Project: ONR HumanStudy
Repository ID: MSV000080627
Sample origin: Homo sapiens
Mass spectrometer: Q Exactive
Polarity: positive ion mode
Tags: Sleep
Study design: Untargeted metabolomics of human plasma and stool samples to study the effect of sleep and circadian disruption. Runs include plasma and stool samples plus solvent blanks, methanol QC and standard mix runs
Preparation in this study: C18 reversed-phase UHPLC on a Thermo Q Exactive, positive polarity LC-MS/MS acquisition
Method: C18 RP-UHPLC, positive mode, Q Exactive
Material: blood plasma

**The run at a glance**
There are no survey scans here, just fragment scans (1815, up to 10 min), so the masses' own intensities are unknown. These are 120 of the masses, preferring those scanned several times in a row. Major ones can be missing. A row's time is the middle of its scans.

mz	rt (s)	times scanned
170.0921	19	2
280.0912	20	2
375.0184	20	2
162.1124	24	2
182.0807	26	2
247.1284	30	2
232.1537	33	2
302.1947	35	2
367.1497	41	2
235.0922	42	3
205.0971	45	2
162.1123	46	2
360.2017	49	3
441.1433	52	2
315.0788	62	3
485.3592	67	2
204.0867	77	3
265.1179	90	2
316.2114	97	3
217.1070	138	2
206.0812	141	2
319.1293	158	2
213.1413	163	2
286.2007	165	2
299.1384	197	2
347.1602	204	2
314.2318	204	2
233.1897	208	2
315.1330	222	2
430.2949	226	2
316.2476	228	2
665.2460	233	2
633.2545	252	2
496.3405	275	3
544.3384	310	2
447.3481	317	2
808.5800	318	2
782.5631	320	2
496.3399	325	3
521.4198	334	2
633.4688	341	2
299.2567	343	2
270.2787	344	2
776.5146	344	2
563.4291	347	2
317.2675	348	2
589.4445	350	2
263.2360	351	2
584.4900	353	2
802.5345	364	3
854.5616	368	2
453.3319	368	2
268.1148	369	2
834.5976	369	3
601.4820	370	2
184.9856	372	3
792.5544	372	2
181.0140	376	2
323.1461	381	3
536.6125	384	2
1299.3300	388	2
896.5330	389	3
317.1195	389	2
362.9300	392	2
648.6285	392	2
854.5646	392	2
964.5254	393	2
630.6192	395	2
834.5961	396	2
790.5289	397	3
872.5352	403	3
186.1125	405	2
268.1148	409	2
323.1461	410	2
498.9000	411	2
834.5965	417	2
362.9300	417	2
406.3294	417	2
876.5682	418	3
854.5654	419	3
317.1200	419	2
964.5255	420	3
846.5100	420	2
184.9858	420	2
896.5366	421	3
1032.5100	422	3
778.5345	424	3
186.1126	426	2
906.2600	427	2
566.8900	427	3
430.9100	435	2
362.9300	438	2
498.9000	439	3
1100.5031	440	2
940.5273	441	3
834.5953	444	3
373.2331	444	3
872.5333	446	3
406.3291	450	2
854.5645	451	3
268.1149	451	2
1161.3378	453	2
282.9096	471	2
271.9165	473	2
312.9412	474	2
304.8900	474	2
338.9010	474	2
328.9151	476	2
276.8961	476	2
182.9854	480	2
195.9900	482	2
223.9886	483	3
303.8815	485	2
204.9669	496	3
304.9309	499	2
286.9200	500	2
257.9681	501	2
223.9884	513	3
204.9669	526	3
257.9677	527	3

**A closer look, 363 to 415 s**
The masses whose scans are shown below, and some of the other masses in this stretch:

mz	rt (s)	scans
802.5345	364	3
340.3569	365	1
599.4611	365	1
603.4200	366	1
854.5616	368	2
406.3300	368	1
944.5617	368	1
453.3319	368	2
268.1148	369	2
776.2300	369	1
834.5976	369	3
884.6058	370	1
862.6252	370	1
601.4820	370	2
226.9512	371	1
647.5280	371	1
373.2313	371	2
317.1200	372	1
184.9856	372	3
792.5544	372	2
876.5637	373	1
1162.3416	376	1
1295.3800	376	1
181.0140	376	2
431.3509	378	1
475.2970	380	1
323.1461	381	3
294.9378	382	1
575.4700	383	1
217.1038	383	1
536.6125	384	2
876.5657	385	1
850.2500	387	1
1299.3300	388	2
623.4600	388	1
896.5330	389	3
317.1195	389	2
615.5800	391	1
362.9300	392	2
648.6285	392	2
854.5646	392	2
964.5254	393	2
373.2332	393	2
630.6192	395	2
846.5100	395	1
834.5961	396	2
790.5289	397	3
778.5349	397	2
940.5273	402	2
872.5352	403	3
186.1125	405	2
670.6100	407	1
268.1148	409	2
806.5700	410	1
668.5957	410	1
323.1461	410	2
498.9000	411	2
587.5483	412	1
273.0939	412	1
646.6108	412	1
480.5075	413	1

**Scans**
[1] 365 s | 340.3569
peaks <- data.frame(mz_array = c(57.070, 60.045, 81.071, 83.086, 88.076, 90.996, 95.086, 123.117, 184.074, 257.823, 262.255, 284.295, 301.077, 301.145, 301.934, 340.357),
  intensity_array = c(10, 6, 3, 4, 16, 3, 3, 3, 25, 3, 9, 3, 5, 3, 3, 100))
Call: Losses from the precursor: C4H8 to 284.295. By mass alone: 123.117 C9H15+, 95.086 C7H11+, 88.076 C4H10NO+, 83.086 C6H11+, 81.071 C6H9+, 60.045 C2H6NO+, 57.070 C4H9+.

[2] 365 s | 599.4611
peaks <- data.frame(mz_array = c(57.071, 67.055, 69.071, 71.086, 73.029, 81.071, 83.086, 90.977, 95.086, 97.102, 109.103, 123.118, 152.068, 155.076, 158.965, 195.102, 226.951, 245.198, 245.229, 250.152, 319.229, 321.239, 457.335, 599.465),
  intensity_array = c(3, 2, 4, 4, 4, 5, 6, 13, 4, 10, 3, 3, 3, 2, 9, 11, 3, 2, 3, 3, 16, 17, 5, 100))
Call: By mass alone: 97.102 C7H13+, 95.086 C7H11+, 83.086 C6H11+, 81.071 C6H9+, 73.029 C3H5O2+, 71.086 C5H11+, 69.071 C5H9+, 67.055 C5H7+, 57.071 C4H9+.

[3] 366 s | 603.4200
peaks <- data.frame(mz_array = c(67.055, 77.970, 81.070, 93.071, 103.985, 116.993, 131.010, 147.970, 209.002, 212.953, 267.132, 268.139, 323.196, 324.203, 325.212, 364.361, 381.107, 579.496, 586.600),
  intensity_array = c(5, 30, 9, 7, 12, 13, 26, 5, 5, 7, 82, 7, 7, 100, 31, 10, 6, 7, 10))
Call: By mass alone: 93.071 C7H9+, 81.070 C6H9+. Candidate ion formulas, none certain: C31H59N2O9+, score 0.12.

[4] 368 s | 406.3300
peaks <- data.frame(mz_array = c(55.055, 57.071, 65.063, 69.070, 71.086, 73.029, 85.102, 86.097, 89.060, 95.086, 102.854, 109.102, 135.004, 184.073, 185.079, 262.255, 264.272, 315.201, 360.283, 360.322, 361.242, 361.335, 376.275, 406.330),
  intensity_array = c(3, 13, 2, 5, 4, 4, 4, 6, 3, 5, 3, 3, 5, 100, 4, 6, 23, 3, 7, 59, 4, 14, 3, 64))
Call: By mass alone: 86.097 C5H12N+, 57.071 C4H9+.

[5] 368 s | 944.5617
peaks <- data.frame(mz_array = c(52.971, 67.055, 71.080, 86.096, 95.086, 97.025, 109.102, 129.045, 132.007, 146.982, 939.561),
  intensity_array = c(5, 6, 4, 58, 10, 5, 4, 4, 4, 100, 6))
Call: By mass alone: 95.086 C7H11+, 86.096 C5H12N+, 67.055 C5H7+.

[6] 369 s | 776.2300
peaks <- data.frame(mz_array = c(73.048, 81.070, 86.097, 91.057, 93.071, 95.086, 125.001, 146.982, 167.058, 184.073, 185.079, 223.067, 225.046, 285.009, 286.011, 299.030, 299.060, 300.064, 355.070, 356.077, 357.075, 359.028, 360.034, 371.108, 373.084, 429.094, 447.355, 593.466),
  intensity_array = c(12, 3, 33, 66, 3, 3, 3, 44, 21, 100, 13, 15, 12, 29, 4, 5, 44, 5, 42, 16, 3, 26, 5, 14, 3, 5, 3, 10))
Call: Reads as siloxane background ion. Confidence 0.95.

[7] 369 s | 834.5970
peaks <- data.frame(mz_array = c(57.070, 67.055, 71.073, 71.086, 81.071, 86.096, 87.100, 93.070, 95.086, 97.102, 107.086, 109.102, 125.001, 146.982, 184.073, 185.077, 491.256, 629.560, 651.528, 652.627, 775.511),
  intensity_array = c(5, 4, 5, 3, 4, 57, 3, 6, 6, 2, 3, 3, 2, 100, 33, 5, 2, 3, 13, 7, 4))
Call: C46H86NNaO8P+; most likely C46H86NO8P as [M+Na]+. No structure assigned. Confidence 0.83.
Peak formulas, by exact mass:
  57.070 = C4H9+
  81.071 = C6H9+
  86.096 = C5H12N+
  93.070 = C7H9+
  95.086 = C7H11+
  146.982 = C2H5NaO4P+

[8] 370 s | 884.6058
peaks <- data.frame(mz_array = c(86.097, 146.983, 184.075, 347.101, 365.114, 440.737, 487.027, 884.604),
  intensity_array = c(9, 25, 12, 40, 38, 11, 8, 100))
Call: C46H87NNaO13+; most likely C46H87NO13 as [M+Na]+. No structure assigned. Confidence 0.85.
Peak formulas, by exact mass:
  86.097 = C5H12N+
  184.075 = C12H10NO+
  347.101 = C17H17NO7+•
  884.604 = C46H87NNaO13+ precursor

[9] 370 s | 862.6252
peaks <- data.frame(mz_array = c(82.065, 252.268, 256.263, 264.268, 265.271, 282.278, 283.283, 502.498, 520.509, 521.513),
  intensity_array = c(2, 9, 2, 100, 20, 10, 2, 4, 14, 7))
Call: Appears at about the same time as scan 8, and together they fit one molecule, C46H87NO13, as [M+Na]+ there and [M+H]+ here. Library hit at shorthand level: Hex2Cer 18:1;O2/16:0 | C46H87NO13 | [M+H]+.
Peak formulas, by exact mass:
  82.065 = C5H8N+
  252.268 = C17H34N+
  256.263 = C16H34NO+
  264.268 = C18H34N+
  282.278 = C18H36NO+
  502.498 = C34H64NO+
  520.509 = C34H66NO2+

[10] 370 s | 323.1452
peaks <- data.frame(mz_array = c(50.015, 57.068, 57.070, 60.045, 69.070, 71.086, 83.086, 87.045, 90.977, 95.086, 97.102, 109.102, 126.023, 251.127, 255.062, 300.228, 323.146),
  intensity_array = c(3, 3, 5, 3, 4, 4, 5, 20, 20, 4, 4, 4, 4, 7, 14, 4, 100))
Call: Best ion formula, uncertain: C15H24NaO6+. The call may need more than this one scan. Confidence 0.54.
Peak formulas, by exact mass:
  50.015 = C4H2+•
  57.070 = C4H9+
  69.070 = C5H9+
  71.086 = C5H11+
  83.086 = C6H11+
  87.045 = C4H7O2+
  95.086 = C7H11+
  97.102 = C7H13+
  109.102 = C8H13+
  251.127 = C14H19O4+
  323.146 = C15H24NaO6+ precursor

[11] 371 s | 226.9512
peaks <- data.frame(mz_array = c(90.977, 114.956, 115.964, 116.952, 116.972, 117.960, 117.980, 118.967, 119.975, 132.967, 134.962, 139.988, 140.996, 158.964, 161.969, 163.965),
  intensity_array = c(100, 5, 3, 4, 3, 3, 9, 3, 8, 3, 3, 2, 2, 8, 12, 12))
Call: Reads as salt cluster ion. Confidence 0.80.

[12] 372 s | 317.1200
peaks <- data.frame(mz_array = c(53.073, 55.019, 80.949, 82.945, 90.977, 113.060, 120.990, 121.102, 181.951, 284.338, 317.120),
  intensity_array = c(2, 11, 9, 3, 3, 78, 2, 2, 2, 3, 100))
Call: Best ion formula, uncertain: C12H22NaO8+. Another ion of the same compound would help confirm this. Confidence 0.86.
Peak formulas, by exact mass:
  55.019 = C3H3O+
  113.060 = C6H9O2+
  317.120 = C12H22NaO8+ precursor

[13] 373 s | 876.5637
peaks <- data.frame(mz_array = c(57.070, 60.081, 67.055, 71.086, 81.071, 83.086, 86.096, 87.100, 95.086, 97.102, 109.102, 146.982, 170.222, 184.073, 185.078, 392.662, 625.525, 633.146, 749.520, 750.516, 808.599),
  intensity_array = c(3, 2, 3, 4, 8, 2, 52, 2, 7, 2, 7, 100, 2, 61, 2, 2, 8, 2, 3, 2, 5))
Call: By mass alone: 109.102 C8H13+, 95.086 C7H11+, 86.096 C5H12N+, 81.071 C6H9+.

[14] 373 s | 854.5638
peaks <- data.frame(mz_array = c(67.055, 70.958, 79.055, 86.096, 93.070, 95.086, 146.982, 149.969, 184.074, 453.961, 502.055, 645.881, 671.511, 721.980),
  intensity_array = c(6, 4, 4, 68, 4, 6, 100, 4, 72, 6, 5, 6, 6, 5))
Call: Probably PC 40:7, C48H82NO8P, as [M+Na]+. Another ion of the same compound would help confirm this. Confidence 0.84.
Peak formulas, by exact mass:
  67.055 = C5H7+
  86.096 = C5H12N+
  93.070 = C7H9+
  95.086 = C7H11+
  146.982 = C2H5NaO4P+
  671.511 = C40H73NaO4P+

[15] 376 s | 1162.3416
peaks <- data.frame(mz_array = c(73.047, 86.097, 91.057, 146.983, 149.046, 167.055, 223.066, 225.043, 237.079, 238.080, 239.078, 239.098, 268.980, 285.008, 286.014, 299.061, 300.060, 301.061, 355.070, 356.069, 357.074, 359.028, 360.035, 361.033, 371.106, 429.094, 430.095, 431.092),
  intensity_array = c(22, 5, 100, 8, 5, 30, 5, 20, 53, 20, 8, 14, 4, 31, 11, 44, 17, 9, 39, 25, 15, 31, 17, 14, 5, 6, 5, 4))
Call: Reads as siloxane background ion. Confidence 0.95.

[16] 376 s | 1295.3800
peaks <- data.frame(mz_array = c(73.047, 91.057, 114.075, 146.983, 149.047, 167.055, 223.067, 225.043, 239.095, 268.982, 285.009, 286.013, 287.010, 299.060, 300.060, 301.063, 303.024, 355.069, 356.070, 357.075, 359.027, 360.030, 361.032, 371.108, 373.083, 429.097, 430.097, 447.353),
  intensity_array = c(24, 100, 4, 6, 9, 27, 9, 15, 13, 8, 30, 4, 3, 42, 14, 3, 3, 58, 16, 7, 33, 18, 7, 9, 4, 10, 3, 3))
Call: Reads as siloxane background ion. Confidence 0.95.

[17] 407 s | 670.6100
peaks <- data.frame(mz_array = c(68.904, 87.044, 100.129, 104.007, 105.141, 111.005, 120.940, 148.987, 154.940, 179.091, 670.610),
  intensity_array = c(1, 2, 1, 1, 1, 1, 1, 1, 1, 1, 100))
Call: Best ion formula, uncertain: C42H81NNaO3+. Another ion of the same compound would help confirm this.

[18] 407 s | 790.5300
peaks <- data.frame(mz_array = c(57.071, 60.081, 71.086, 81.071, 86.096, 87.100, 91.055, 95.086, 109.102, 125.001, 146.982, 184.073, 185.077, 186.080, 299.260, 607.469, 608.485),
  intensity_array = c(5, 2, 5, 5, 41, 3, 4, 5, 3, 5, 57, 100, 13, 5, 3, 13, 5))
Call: By mass alone: 86.096 C5H12N+, 81.071 C6H9+.

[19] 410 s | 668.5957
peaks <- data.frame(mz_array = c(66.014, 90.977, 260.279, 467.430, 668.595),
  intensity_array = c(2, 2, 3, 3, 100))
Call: Composition C42H79NNaO3+; not identified further. Another ion of the same compound would help confirm this.

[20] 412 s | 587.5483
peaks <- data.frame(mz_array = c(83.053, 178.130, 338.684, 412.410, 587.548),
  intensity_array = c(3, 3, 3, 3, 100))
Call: Composition C36H72N2NaO2+; not identified further. Another ion of the same compound would help confirm this.

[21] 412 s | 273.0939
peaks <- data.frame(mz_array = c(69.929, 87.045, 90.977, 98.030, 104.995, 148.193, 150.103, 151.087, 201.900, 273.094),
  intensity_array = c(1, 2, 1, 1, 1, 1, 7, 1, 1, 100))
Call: By mass alone: 87.045 C4H7O2+. Candidate ion formulas, none certain: C16H17O2S+, score 0.32.

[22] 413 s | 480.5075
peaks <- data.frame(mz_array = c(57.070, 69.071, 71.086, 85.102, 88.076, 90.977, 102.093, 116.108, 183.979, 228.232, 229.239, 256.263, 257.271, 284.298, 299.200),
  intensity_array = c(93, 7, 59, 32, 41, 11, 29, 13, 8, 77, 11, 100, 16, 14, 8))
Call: By mass alone: 116.108 C6H14NO+, 88.076 C4H10NO+, 85.102 C6H13+, 71.086 C5H11+, 69.071 C5H9+, 57.070 C4H9+.

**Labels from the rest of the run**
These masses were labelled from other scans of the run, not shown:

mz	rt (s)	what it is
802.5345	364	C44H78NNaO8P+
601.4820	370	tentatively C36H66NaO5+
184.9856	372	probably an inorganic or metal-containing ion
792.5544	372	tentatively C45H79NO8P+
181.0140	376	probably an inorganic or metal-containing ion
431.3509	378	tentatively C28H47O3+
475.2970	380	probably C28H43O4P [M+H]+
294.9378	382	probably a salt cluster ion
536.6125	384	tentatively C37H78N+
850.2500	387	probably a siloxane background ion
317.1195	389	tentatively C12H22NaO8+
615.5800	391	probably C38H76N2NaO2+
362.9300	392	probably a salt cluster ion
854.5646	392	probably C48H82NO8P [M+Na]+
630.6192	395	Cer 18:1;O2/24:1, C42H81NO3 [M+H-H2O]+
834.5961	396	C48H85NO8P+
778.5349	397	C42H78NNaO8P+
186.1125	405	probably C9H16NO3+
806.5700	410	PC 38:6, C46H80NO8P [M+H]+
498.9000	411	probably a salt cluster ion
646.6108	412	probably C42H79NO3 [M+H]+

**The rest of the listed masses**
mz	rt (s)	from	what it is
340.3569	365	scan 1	not assigned
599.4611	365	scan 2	not assigned
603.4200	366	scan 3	not assigned
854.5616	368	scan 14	likely PC 40:7, C48H82NO8P [M+Na]+
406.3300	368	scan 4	not assigned
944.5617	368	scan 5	not assigned
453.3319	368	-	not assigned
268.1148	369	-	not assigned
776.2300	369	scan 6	probably a siloxane background ion
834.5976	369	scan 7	probably C46H86NO8P [M+Na]+
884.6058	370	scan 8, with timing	probably [M+Na]+ of the molecule that gives 862.6252 (putatively Hex2Cer 18:1;O2/16:0)
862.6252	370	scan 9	putatively Hex2Cer 18:1;O2/16:0, C46H87NO13 [M+H]+
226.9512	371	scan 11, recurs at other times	probably a salt cluster ion (perhaps background, or a peak's tail)
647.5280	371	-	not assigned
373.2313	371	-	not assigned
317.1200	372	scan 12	tentatively C12H22NaO8+
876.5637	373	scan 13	not assigned
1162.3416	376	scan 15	probably a siloxane background ion
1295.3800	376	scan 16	probably a siloxane background ion
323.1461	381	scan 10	tentatively C15H24NaO6+
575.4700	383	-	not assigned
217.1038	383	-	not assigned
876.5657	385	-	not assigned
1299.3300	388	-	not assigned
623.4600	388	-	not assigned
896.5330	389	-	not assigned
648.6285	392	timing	probably [M+H]+ of the molecule that gives 630.6192 (Cer 18:1;O2/24:1)
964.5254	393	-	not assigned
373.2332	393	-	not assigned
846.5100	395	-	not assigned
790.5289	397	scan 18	not assigned
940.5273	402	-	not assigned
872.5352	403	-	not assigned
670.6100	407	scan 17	tentatively C42H81NNaO3+
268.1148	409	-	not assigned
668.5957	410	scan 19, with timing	probably [M+Na]+ of the molecule that gives 646.6108 (C42H79NO3)
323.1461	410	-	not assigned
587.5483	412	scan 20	probably C36H72N2NaO2+
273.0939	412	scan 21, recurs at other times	not assigned (perhaps background, or a peak's tail)
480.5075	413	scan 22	not assigned

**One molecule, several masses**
- At 370 s, 2 masses probably come from one molecule, putatively Hex2Cer 18:1;O2/16:0 (C46H87NO13): 862.6252 [M+H]+ and 884.6058 [M+Na]+.
- At 395 s, 2 masses probably come from one molecule, Cer 18:1;O2/24:1 (C42H81NO3): 630.6192 [M+H-H2O]+ and 648.6285 [M+H]+.
- At 412 s, 2 masses probably come from one molecule, C42H79NO3: 646.6108 [M+H]+ and 668.5957 [M+Na]+.